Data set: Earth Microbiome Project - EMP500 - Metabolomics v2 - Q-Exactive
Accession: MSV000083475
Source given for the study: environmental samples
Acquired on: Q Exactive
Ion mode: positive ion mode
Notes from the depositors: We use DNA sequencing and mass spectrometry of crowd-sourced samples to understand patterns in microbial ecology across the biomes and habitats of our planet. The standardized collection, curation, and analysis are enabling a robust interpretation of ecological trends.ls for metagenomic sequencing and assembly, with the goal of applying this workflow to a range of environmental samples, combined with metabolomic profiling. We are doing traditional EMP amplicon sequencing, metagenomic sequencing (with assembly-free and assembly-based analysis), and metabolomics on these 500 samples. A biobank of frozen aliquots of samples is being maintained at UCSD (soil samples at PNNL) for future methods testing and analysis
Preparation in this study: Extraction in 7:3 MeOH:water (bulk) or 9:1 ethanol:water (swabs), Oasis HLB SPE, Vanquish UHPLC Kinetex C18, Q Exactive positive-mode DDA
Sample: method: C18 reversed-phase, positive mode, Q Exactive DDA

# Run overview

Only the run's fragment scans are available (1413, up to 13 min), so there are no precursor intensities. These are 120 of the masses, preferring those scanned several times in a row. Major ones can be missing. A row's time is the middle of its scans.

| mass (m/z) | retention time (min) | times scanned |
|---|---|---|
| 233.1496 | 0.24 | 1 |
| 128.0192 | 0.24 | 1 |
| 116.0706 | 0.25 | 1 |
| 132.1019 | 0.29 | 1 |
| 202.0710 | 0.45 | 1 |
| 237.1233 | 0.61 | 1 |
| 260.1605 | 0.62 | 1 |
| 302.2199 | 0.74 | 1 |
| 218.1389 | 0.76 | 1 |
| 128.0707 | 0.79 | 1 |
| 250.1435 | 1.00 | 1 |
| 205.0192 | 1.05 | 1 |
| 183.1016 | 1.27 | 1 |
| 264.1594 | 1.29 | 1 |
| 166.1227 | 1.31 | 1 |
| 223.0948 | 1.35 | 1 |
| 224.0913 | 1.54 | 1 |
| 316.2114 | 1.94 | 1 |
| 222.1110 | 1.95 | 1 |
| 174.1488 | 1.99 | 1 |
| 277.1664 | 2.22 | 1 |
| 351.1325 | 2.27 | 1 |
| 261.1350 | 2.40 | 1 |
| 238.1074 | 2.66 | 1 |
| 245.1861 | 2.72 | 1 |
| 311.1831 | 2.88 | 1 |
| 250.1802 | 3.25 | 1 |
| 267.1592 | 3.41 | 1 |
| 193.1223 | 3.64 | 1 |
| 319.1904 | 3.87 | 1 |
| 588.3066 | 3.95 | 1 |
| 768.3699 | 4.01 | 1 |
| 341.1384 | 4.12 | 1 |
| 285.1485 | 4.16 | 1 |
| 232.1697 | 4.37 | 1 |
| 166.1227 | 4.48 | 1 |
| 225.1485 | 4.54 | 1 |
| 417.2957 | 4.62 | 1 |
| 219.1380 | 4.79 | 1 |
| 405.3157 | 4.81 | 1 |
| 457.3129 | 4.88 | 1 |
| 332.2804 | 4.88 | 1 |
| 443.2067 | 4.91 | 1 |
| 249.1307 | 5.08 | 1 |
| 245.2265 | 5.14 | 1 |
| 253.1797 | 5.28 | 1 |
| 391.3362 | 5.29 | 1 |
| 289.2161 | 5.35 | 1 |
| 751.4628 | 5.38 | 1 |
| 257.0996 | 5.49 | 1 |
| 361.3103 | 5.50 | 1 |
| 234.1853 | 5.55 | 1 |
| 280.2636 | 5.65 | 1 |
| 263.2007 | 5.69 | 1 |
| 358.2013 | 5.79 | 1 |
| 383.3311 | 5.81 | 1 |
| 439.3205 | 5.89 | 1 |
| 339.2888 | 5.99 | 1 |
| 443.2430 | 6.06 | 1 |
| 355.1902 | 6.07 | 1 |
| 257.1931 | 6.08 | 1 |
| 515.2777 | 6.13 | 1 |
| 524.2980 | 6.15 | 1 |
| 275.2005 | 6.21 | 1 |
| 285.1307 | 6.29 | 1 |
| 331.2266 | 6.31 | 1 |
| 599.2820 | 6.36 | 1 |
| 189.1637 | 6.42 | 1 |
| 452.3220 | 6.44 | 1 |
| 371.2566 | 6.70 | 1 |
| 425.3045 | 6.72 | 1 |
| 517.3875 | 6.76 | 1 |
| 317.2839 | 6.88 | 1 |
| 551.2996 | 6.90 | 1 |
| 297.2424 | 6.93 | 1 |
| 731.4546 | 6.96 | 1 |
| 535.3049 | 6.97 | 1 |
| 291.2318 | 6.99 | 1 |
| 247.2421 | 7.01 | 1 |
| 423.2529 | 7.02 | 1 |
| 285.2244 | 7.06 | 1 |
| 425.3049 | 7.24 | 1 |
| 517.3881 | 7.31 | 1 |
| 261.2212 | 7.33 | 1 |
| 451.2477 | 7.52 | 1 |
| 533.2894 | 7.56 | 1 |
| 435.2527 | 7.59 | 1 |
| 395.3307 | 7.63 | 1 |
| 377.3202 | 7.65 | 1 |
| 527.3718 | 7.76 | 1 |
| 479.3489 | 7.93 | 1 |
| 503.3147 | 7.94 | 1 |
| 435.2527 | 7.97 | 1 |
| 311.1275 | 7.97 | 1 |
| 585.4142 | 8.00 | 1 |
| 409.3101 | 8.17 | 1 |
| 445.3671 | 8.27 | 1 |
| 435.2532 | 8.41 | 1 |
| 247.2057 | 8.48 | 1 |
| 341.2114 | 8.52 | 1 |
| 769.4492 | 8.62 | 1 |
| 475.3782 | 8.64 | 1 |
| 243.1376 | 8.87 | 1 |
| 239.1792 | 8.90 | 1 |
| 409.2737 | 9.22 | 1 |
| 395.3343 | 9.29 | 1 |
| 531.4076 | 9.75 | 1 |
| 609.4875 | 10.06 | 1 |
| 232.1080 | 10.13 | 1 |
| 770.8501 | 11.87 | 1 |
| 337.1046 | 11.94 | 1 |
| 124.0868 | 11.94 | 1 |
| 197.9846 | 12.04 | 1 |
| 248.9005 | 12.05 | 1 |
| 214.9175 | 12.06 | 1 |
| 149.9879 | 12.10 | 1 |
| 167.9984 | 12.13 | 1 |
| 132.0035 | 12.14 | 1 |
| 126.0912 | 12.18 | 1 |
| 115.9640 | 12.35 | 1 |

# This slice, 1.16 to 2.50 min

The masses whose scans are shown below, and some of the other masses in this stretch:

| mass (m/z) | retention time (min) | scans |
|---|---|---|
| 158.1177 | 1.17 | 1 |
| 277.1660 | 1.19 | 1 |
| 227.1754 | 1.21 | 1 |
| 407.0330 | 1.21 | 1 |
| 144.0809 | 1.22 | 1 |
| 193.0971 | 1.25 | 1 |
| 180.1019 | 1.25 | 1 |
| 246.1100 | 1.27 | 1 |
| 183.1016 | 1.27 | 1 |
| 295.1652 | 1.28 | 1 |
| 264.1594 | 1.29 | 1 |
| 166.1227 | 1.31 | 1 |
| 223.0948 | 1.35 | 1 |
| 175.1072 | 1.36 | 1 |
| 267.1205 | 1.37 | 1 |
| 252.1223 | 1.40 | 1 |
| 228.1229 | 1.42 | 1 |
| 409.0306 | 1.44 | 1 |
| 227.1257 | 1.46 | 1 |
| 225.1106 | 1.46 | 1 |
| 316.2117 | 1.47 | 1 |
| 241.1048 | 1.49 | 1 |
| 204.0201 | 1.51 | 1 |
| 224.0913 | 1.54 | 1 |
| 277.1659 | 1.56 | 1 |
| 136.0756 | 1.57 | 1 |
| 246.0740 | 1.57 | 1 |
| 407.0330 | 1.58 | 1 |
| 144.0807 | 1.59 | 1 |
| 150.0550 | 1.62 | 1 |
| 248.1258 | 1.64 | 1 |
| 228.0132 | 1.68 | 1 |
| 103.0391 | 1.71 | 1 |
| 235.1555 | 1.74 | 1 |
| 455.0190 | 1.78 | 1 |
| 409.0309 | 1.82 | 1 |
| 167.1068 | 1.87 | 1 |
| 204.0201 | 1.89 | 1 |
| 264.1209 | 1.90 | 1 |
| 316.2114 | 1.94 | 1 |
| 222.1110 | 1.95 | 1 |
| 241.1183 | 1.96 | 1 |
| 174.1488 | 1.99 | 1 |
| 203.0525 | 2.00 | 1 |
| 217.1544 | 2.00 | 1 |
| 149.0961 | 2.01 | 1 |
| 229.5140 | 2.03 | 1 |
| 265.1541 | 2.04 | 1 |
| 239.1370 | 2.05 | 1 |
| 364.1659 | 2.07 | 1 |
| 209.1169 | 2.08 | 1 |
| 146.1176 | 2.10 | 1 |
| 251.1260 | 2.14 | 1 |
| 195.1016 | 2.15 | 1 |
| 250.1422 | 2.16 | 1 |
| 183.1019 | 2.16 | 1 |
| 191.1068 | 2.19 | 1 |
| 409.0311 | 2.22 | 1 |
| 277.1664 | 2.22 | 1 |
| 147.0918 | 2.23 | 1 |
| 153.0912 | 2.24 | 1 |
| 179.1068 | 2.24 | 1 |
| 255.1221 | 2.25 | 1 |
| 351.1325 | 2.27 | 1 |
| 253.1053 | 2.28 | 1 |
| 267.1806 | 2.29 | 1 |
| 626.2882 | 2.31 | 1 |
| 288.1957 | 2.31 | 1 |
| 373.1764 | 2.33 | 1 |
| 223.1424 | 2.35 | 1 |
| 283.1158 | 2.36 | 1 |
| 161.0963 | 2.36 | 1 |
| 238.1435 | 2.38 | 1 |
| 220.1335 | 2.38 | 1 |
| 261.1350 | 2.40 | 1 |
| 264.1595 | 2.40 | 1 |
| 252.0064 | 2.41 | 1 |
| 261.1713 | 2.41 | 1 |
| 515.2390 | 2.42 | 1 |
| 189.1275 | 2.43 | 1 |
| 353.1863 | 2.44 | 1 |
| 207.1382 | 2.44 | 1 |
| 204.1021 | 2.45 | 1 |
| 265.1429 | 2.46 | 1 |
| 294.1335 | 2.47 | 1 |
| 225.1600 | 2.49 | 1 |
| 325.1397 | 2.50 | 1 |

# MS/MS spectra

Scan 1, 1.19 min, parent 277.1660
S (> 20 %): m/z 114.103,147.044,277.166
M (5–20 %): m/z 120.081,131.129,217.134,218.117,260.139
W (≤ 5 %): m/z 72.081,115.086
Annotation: Tentative: Coumaroyl agmatine (C14H20N4O2, [M+H]+), c1cc(C=CC(=O)NCCCCN=C(N)N)ccc1O, or a close isomer.
Fragment ions: m/z 277.166 precursor; m/z 260.139 C14H18N3O2+ (loss of NH3); m/z 218.117 C13H16NO2+ (loss of CH5N3); m/z 217.134 C13H17N2O+ (loss of CH4N2O); m/z 147.044 C9H7O2+ (loss of C5H14N4); m/z 131.129 C5H15N4+ (loss of C9H6O2); m/z 115.086 C5H11N2O+ (loss of C9H10N2O); m/z 114.103 C5H12N3+ (loss of C9H9NO2); m/z 72.081 C4H10N+

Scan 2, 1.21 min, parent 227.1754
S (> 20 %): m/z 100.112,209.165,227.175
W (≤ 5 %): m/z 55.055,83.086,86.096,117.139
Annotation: The ion is C12H23N2O2+.
Fragment ions: m/z 227.175 precursor; m/z 209.165 C12H21N2O+ (loss of H2O); m/z 100.112 C6H14N+ (loss of C6H9NO2); m/z 86.096 C5H12N+ (loss of C7H11NO2); m/z 83.086 C6H11+ (loss of C6H12N2O2); m/z 55.055 C4H7+ (loss of C8H16N2O2)

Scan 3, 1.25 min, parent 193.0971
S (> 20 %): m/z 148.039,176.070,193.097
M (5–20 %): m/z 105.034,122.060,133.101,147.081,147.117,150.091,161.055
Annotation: Ion C10H13N2O2+, likely [M+H]+ of C10H12N2O2; structure open.
Ranked candidates for C10H12N2O2 [M+H]+: 4-N-ethylbenzene-1,4-dicarboxamide, CCNC(=O)c1ccc(C(N)=O)cc1, p=0.07; 3-N-ethylbenzene-1,3-dicarboxamide, CCNC(=O)c1cccc(C(N)=O)c1, p=0.06; 4-N,4-N-dimethylbenzene-1,4-dicarboxamide, CN(C)C(=O)c1ccc(C(N)=O)cc1, p=0.03; other, p=0.84
Fragment ions: m/z 193.097 precursor; m/z 176.070 C10H10NO2+ (loss of NH3); m/z 150.091 C9H12NO+ (loss of HNCO); m/z 148.039 C8H6NO2+ (loss of C2H7N); m/z 122.060 C7H8NO+ (loss of C3H5NO); m/z 105.034 C7H5O+ (loss of C3H8N2O)

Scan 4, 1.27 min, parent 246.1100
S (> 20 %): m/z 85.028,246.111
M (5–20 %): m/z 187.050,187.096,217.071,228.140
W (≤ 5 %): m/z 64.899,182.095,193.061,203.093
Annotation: Ion C12H17NNaO3+, likely [M+Na]+ of C12H17NO3; structure open.
Fragment ions: m/z 246.111 precursor; m/z 217.071 C10H12NNaO3+•; m/z 187.096 C10H14NNaO+•; m/z 182.095 C11H13NNa+ (loss of CH2O2 + H2O); m/z 85.028 C4H5O2+ (loss of C8H12NNaO)

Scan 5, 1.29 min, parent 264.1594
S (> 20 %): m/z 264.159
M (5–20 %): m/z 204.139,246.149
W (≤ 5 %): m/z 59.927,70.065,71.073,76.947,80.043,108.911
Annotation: Ion C15H22NO3+, likely [M+H]+ of C15H21NO3; structure open.
Fragment ions: m/z 264.159 precursor; m/z 246.149 C15H20NO2+ (loss of H2O); m/z 204.139 C13H18NO+ (loss of C2H4O2); m/z 70.065 C4H8N+ (loss of C11H14O3)

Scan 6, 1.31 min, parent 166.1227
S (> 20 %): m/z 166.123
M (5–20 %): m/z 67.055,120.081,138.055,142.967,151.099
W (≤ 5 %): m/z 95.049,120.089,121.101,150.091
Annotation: Best ion formula, uncertain: C10H16NO+.
Fragment ions: m/z 166.123 precursor; m/z 151.099 C9H13NO+•; m/z 150.091 C9H12NO+ (loss of CH4); m/z 120.081 C8H10N+ (loss of C2H6O); m/z 95.049 C6H7O+ (loss of C4H9N); m/z 67.055 C5H7+ (loss of C5H9NO)

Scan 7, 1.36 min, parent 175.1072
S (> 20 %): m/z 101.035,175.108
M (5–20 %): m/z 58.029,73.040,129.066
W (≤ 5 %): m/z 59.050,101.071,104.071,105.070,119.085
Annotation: Ion C7H15N2O3+, likely [M+H]+ of C7H14N2O3; structure open.
Ranked candidates for C7H14N2O3 [M+H]+: 4,5-diethoxyimidazolidin-2-one, CCOC1NC(=O)NC1OCC, p=0.34; other, p=0.66
Fragment ions: m/z 175.108 precursor; m/z 129.066 C5H9N2O2+ (loss of C2H6O); m/z 104.071 C4H10NO2+ (loss of C3H5NO); m/z 101.071 C4H9N2O+ (loss of C3H6O2); m/z 101.035 C3H5N2O2+ (loss of C4H10O); m/z 73.040 C2H5N2O+ (loss of C5H10O2); m/z 59.050 C3H7O+ (loss of C4H8N2O2); m/z 58.029 C2H4NO+ (loss of C5H11NO2)

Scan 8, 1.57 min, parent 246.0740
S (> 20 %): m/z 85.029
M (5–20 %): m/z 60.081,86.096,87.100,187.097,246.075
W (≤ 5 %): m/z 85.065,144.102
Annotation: Ion C11H13NNaO4+, likely [M+Na]+ of C11H13NO4; structure open. Likely class: Carboxylic acids and derivatives. This ion alone may not settle the call.
Fragment ions: m/z 246.075 precursor; m/z 85.029 C4H5O2+ (loss of C7H8NNaO2); m/z 60.081 C3H10N+ (loss of C8H3NaO4)

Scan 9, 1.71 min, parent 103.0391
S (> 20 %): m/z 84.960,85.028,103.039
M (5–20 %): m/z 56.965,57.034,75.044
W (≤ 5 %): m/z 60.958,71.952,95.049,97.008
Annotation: Ion C4H7O3+, likely [M+H]+ of C4H6O3; structure open.

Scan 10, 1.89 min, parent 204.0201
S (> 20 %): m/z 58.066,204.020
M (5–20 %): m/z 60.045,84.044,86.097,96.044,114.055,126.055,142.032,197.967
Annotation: Low-mass fragments fit 126.055 C6H8NO2+. No confident formula. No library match.

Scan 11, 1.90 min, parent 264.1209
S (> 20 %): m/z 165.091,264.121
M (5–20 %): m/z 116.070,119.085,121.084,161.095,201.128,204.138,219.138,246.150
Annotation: Low-mass fragments fit 165.091 C10H13O2+, 119.085 C9H11+, 116.070 C5H10NO2+. No confident formula. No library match.

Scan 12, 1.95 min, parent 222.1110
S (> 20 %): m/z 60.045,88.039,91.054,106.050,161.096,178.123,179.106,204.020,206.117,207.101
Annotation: Low-mass fragments fit 106.050 C3H8NO3+, 91.054 C7H7+, 88.039 C3H6NO2+, 60.045 C2H6NO+. Often a marker: 91.054 (benzyl or tropylium); isomers are possible. No confident formula. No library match.

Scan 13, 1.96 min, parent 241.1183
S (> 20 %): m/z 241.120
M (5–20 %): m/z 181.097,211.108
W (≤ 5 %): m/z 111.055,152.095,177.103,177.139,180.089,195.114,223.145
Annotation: Mass differences fit CH2O to 211.108, CH2O2 to 195.114, C2H4O2 to 181.097, CH2O2 + H2O to 177.103. Low-mass fragments fit 111.055 C5H7N2O+. No confident formula. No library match.

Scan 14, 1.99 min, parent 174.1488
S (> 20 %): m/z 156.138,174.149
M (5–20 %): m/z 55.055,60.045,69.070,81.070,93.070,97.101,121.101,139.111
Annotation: Tentatively 9-aminononanoic acid, NCCCCCCCCC(=O)O (C9H19NO2, [M+H]+).
Ranked candidates for C9H19NO2 [M+H]+: 9-aminononanoic acid, NCCCCCCCCC(=O)O, p=0.66; other, p=0.34
Fragment ions: m/z 174.149 precursor; m/z 156.138 C9H18NO+ (loss of H2O); m/z 139.111 C9H15O+ (loss of H2O + NH3); m/z 97.101 C7H13+ (loss of C2H7NO2); m/z 93.070 C7H9+; m/z 81.070 C6H9+; m/z 69.070 C5H9+ (loss of C4H11NO2); m/z 60.045 C2H6NO+ (loss of C7H14O); m/z 55.055 C4H7+ (loss of C5H13NO2)

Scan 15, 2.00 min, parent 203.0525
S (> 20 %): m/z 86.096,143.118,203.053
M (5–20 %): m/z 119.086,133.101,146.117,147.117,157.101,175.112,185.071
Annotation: No confident formula. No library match.

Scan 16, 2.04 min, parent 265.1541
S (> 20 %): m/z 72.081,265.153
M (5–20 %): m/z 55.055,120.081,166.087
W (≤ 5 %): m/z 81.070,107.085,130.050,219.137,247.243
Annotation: Low-mass fragments fit 166.087 C9H12NO2+, 120.081 C8H10N+, 72.081 C4H10N+. Candidate ion formulas, none certain: C14H21N2O3+ 0.22. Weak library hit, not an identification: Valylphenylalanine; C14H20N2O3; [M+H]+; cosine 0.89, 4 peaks.

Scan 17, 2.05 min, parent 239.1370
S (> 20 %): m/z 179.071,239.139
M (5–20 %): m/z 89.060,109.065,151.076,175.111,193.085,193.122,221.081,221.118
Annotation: Low-mass fragments fit 89.060 C4H9O2+. Often a marker: 89.060 (polyethylene glycol unit); isomers are possible. No confident formula. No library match.

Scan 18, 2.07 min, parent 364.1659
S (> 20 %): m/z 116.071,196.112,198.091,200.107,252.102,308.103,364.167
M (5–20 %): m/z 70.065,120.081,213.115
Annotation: [M+H]+ of C21H21N3O3; probably Austamide, CC1(C)C=CN2C(=O)C3=CCCN3C(=O)C2CC12Nc1ccccc1C2=O or a near isomer.
Ranked candidates for C21H21N3O3 [M+H]+: Austamide, CC1(C)C=CN2C(=O)C3=CCCN3C(=O)C2CC12Nc1ccccc1C2=O, p=0.42; CC(C)=CC1N2C(=O)C3=CCCN3C(=O)C2CC12C(=O)Nc1ccccc12, p=0.23; CC1(C)C=CN2C(=O)C3=CCCN3C(=O)C2CC2(O)C1=Nc1ccccc12, p=0.11; other, p=0.24
Fragment ions: m/z 364.167 precursor; m/z 308.103 C17H14N3O3+ (loss of C4H8); m/z 252.102 C16H14NO2+ (loss of C5H8N2O); m/z 213.115 C14H15NO+•; m/z 200.107 C13H14NO+ (loss of C8H8N2O2); m/z 198.091 C13H12NO+ (loss of C8H10N2O2); m/z 196.112 C14H14N+ (loss of C7H8N2O3); m/z 120.081 C8H10N+; m/z 116.071 C5H10NO2+; m/z 70.065 C4H8N+

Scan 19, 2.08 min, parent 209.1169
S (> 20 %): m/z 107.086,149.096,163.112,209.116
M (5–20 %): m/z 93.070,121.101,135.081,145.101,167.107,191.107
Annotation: [M+H-H2O]+ of C12H18O4; a weak lead is 12-hydroxyjasmonic acid, O=C(O)CC1CCC(=O)C1CC=CCCO or something close to it.
Ranked candidates for C12H18O4 [M+H-H2O]+: 12-hydroxyjasmonic acid, O=C(O)CC1CCC(=O)C1CC=CCCO, p=0.17; 4'-hydroxyjasmonic acid, CC(O)C=CCC1C(=O)CCC1CC(=O)O, p=0.06; other, p=0.77
Fragment ions: m/z 209.116 precursor; m/z 191.107 C12H15O2+ (loss of H2O); m/z 167.107 C10H15O2+ (loss of C2H2O); m/z 163.112 C11H15O+ (loss of CH2O2); m/z 149.096 C10H13O+ (loss of C2H4O2); m/z 135.081 C9H11O+ (loss of C3H6O2); m/z 107.086 C8H11+ (loss of C4H6O3); m/z 93.070 C7H9+ (loss of C5H8O3)

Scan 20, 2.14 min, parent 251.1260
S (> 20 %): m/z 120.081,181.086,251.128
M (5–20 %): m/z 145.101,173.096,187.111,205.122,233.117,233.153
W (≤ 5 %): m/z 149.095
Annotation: Low-mass fragments fit 120.081 C8H10N+. Often a marker: 120.081 (phenylalanine immonium); isomers are possible. No confident formula. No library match.

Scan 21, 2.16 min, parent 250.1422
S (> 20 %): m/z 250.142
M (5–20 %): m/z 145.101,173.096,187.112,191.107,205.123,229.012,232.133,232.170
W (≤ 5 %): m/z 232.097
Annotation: No confident formula. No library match.

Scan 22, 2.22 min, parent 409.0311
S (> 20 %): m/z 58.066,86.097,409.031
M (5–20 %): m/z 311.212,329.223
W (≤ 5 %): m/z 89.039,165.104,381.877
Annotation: Candidate ion formulas, none certain: C18H19BrClN2O2+ 0.70; C20H13N2O4S2+ 0.22. The first would be C18H18BrClN2O2 as [M+H]+. Under C18H19BrClN2O2+: fragments: 86.097 C5H12N+, 58.066 C3H8N+. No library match.

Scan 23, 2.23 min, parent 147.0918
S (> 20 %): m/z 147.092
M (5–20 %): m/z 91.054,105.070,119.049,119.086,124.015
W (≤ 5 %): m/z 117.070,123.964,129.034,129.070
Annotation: Ion C9H11N2+, likely [M+H]+ of C9H10N2; structure open.

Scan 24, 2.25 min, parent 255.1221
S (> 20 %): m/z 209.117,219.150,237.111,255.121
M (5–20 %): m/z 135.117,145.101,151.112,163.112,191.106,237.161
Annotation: Mass differences fit H2O to 237.111, CH2O2 to 209.117, CH2O2 + H2O to 191.106. Low-mass fragments fit 163.112 C11H15O+, 151.112 C10H15O+. No confident formula. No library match.

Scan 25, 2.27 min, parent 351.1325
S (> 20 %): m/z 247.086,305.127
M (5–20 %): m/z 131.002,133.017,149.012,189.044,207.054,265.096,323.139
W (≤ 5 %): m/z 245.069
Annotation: Mass differences fit CO to 323.139, CH2O2 to 305.127. No confident formula. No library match.

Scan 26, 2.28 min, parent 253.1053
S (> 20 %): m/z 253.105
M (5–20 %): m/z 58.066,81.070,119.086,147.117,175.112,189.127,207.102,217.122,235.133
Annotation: Best ion formula, uncertain: C11H18NaO5+. This ion alone may not settle the call.

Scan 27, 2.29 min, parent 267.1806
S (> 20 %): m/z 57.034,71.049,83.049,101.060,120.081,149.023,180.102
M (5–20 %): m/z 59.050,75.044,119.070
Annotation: Low-mass fragments fit 120.081 C8H10N+, 119.070 C5H11O3+, 75.044 C3H7O2+, 59.050 C3H7O+. Often a marker: 120.081 (phenylalanine immonium); isomers are possible. No confident formula. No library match.

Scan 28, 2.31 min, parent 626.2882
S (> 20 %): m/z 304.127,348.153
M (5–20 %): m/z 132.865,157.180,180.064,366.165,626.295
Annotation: Best formula C34H36FN7O4 as [M+H]+; not identified further.
Fragment ions: m/z 626.295 precursor; m/z 366.165 C26H21FN+; m/z 348.153 C23H21FO2+•; m/z 304.127 C21H17FO+•

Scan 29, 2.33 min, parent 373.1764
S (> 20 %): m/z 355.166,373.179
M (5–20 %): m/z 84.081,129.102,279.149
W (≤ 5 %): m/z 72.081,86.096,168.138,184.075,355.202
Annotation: Mass differences fit H2O to 355.166. Candidate ion formulas, none certain: C20H25N2O5+ 0.88. The first would be C20H24N2O5 as [M+H]+. Under C20H25N2O5+: fragments: 355.166 C20H23N2O4+, 279.149 C18H19N2O+, 168.138 C10H18NO+, 129.102 C6H13N2O+, 86.096 C5H12N+, 84.081 C5H10N+. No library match.

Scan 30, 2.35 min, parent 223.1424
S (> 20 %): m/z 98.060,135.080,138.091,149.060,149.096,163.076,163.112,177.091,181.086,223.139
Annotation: Low-mass fragments fit 163.112 C11H15O+, 149.096 C10H13O+, 138.091 C8H12NO+, 135.080 C9H11O+, 98.060 C5H8NO+. No confident formula. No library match.

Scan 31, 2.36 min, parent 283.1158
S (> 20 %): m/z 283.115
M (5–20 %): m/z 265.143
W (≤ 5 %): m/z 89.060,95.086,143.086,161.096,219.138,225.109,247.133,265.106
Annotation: Best ion formula, uncertain: C12H20NaO6+. This scan alone may not settle the call.

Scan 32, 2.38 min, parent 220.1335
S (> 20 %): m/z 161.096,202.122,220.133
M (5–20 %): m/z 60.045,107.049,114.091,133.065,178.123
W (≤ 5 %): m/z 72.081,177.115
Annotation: The ion is C13H18NO2+.
Fragment ions: m/z 220.133 precursor; m/z 202.122 C13H16NO+ (loss of H2O); m/z 178.123 C11H16NO+ (loss of C2H2O); m/z 161.096 C11H13O+ (loss of C2H5NO); m/z 133.065 C9H9O+ (loss of C4H9NO); m/z 114.091 C6H12NO+ (loss of C7H6O); m/z 107.049 C7H7O+ (loss of C6H11NO); m/z 72.081 C4H10N+ (loss of C9H8O2); m/z 60.045 C2H6NO+ (loss of C11H12O)

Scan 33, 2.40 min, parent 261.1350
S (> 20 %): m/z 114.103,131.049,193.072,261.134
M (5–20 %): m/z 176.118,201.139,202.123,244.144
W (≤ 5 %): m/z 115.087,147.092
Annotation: Mass differences fit C5H8 to 193.072. Candidate ion formulas, none certain: C13H17N4O2+ 0.74. The first would be C13H16N4O2 as [M+H]+. Under C13H17N4O2+: fragment formulas: 193.072 C8H9N4O2+, 176.118 C10H14N3+, 147.092 C9H11N2+, 131.049 C9H7O+, 115.087 C5H11N2O+, 114.103 C5H12N3+. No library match.

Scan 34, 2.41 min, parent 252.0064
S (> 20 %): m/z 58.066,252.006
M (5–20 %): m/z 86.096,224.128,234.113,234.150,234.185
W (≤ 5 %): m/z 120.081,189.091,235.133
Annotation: Tentatively clonidine, Clc1cccc(Cl)c1N=C1NCCN1 (C9H9Cl2N3, [M+Na]+).
Ranked candidates for C9H9Cl2N3 [M+Na]+: clonidine, Clc1cccc(Cl)c1N=C1NCCN1, p=0.67; other, p=0.33
Fragment ions: m/z 252.006 precursor; m/z 58.066 C3H8N+ (loss of C6HCl2N2Na)

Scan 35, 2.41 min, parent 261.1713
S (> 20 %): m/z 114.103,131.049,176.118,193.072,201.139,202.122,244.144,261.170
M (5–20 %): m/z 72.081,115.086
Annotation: Ion C14H21N4O+, likely [M+H]+ of C14H20N4O; structure open.
Ranked candidates for C14H20N4O [M+H]+: N-[4-(diaminomethylideneamino)butyl]-3-phenylprop-2-enamide, N=C(N)NCCCCNC(=O)C=Cc1ccccc1 (in silico), p=0.17; other, p=0.83
Fragment ions: m/z 261.170 precursor; m/z 244.144 C14H18N3O+ (loss of NH3); m/z 202.122 C13H16NO+ (loss of CH5N3); m/z 201.139 C13H17N2+ (loss of CH4N2O); m/z 176.118 C10H14N3+ (loss of C4H7NO); m/z 131.049 C9H7O+ (loss of C5H14N4); m/z 115.086 C5H11N2O+ (loss of C9H10N2); m/z 114.103 C5H12N3+ (loss of C9H9NO); m/z 72.081 C4H10N+ (loss of C10H11N3O)

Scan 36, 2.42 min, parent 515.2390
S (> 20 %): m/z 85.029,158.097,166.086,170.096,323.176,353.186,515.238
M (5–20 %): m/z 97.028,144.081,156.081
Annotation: [M+H]+ of C27H34N2O8; a weak lead is CC=C1CN2C3CC1C(COC1OC(CO)C(O)C(O)C1O)(C(=O)OC)C2Cc1c3[nH]c2ccccc12 or something close to it.
Fragment ions: m/z 515.238 precursor; m/z 353.186 C21H25N2O3+ (loss of C6H10O5); m/z 323.176 C20H23N2O2+ (loss of C7H12O6); m/z 170.096 C12H12N+; m/z 166.086 C9H12NO2+; m/z 158.097 C11H12N+; m/z 156.081 C11H10N+; m/z 144.081 C10H10N+; m/z 97.028 C5H5O2+; m/z 85.029 C4H5O2+

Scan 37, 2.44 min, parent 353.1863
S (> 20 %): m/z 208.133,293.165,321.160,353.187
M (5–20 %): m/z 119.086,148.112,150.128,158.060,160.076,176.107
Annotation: Ion C21H25N2O3+, likely [M+H]+ of C21H24N2O3; structure open.
Ranked candidates for C21H24N2O3 [M+H]+: CCC1=CC2CN3CCC4(O)C(=Nc5ccccc54)C(C(=O)OC)(C2)C13, p=0.07; CC=C1CC2CN3CCC4(Nc5ccccc5C4=O)C(C(=O)OC)(C2)C13 (in silico), p=0.03; CCC1=CC2CN3CCC4(C(=O)Nc5ccccc54)C(C(=O)OC)(C2)C13 (in silico), p=0.03; other, p=0.87
Fragment ions: m/z 353.187 precursor; m/z 321.160 C20H21N2O2+ (loss of CH4O); m/z 293.165 C19H21N2O+ (loss of C2H4O2); m/z 208.133 C12H18NO2+ (loss of C9H7NO); m/z 176.107 C11H14NO+ (loss of C10H11NO2); m/z 160.076 C10H10NO+ (loss of C11H15NO2); m/z 158.060 C10H8NO+ (loss of C11H17NO2); m/z 150.128 C10H16N+; m/z 148.112 C10H14N+; m/z 119.086 C9H11+

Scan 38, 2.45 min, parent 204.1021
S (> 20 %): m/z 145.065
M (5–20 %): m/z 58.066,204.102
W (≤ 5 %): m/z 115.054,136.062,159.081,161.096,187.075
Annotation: The ion is C12H14NO2+.
Fragment ions: m/z 204.102 precursor; m/z 187.075 C12H11O2+ (loss of NH3); m/z 145.065 C10H9O+ (loss of C2H5NO); m/z 58.066 C3H8N+ (loss of C9H6O2)

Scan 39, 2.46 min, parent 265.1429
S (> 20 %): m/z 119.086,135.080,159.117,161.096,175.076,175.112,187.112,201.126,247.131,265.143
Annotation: Ion C15H21O4+, likely [M+H]+ of C15H20O4; structure open.
Fragment ions: m/z 265.143 precursor; m/z 201.126 C14H17O+ (loss of CH2O2 + H2O); m/z 187.112 C13H15O+ (loss of C2H6O3); m/z 175.112 C12H15O+ (loss of C3H6O3); m/z 175.076 C11H11O2+ (loss of C4H10O2); m/z 161.096 C11H13O+ (loss of C4H8O3); m/z 135.080 C9H11O+ (loss of C6H10O3); m/z 119.086 C9H11+ (loss of C6H10O4)

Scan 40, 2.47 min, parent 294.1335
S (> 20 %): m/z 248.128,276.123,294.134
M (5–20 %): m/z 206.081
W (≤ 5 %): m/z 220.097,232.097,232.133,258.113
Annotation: Ion C15H20NO5+, likely [M+H]+ of C15H19NO5; structure open.
Fragment ions: m/z 294.134 precursor; m/z 276.123 C15H18NO4+ (loss of H2O); m/z 248.128 C14H18NO3+ (loss of CH2O2); m/z 232.133 C14H18NO2+ (loss of CH2O3); m/z 220.097 C12H14NO3+ (loss of C3H6O2); m/z 206.081 C11H12NO3+ (loss of C4H8O2)

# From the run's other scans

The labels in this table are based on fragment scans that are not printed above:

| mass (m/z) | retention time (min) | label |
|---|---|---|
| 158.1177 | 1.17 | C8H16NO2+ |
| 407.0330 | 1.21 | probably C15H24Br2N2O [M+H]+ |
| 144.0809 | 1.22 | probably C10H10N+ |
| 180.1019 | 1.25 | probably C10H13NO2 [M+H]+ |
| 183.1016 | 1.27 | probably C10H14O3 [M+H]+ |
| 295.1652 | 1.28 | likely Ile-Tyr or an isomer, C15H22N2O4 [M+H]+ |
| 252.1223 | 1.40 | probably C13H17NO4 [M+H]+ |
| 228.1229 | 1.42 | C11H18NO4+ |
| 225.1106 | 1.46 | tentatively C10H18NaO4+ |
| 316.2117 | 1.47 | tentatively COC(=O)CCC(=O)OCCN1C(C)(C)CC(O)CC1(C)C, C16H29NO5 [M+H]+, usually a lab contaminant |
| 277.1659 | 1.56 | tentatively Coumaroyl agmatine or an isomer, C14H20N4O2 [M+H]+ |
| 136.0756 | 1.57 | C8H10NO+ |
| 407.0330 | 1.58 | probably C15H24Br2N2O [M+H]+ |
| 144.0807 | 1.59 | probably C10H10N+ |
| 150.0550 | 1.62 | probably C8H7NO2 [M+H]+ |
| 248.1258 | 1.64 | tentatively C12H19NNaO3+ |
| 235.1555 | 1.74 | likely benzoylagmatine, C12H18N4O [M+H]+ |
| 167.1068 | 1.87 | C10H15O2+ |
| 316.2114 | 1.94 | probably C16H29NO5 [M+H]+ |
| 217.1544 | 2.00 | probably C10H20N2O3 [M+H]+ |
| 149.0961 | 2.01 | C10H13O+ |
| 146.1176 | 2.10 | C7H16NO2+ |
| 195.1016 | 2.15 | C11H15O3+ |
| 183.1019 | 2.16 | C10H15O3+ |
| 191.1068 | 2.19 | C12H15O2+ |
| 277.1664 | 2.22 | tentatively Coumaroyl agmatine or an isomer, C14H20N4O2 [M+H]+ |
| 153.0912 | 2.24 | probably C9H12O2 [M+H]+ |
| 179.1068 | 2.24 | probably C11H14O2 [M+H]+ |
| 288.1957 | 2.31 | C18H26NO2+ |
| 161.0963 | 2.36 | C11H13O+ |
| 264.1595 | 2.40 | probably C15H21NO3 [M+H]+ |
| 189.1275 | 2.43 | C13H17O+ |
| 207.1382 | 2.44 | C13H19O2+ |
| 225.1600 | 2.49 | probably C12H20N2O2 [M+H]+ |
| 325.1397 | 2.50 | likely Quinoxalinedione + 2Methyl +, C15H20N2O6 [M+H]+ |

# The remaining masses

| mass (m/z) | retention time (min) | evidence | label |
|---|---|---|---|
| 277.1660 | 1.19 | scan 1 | tentatively Coumaroyl agmatine or an isomer, C14H20N4O2 [M+H]+ |
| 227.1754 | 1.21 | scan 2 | C12H23N2O2+ |
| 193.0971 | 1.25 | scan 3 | probably C10H12N2O2 [M+H]+ |
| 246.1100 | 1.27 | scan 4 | probably C12H17NO3 [M+Na]+ |
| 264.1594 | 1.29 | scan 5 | probably C15H21NO3 [M+H]+ |
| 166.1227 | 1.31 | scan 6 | tentatively C10H16NO+ |
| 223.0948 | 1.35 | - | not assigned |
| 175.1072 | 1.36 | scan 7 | probably C7H14N2O3 [M+H]+ |
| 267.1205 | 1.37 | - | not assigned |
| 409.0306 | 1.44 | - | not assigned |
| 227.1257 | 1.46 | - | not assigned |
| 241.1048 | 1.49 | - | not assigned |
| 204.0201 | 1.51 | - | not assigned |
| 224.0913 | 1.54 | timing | probably [M+H]+ of the molecule that gives 246.0740 (C11H13NO4) |
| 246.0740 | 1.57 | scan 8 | probably C11H13NO4 [M+Na]+ |
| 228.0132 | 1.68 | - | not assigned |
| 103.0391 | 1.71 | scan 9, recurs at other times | probably C4H6O3 [M+H]+ (perhaps background, or a peak's tail) |
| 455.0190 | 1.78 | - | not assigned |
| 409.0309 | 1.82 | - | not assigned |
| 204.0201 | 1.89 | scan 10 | not assigned |
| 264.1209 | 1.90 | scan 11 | not assigned |
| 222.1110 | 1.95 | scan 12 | not assigned |
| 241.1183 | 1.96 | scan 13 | not assigned |
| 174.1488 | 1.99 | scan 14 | tentatively 9-aminononanoic acid, C9H19NO2 [M+H]+ |
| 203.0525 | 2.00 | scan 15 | not assigned |
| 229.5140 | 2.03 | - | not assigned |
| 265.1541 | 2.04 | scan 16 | not assigned |
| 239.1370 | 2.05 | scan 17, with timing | probably [M+Na]+ of the molecule that gives 217.1544 (C10H20N2O3) |
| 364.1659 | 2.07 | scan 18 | likely Austamide or an isomer, C21H21N3O3 [M+H]+ |
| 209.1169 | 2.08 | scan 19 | tentatively 12-hydroxyjasmonic acid or an isomer, C12H18O4 [M+H-H2O]+ |
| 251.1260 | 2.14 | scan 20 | not assigned |
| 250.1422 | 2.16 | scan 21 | not assigned |
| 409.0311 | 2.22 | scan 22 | not assigned |
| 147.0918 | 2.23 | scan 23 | probably C9H10N2 [M+H]+ |
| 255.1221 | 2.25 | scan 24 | not assigned |
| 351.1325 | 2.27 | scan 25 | not assigned |
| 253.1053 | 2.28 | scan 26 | tentatively C11H18NaO5+ |
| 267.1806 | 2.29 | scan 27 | not assigned |
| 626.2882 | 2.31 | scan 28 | probably C34H36FN7O4 [M+H]+ |
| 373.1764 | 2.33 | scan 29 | not assigned |
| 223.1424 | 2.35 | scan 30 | not assigned |
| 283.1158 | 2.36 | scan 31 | tentatively C12H20NaO6+ |
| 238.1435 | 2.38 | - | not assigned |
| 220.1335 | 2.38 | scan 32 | C13H18NO2+ |
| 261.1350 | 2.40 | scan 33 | not assigned |
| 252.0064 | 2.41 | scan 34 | tentatively clonidine, C9H9Cl2N3 [M+Na]+ |
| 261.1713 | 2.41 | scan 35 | probably C14H20N4O [M+H]+ |
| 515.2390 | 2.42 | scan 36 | tentatively CC=C1CN2C3CC1C(COC1OC(CO)C(O)C(O)C1O)(C(=O)OC)C2Cc1c3[nH]c2ccccc12 or an isomer, C27H34N2O8 [M+H]+ |
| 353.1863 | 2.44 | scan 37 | probably C21H24N2O3 [M+H]+ |
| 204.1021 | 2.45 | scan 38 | C12H14NO2+ |
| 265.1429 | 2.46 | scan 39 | probably C15H20O4 [M+H]+ |
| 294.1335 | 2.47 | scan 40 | probably C15H19NO5 [M+H]+ |

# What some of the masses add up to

- At 1.57 min, 2 masses probably come from one molecule, C11H13NO4: 246.0740 [M+Na]+ and 224.0913 [M+H]+.
- At 2.00 min, 2 masses probably come from one molecule, C10H20N2O3: 217.1544 [M+H]+ and 239.1370 [M+Na]+.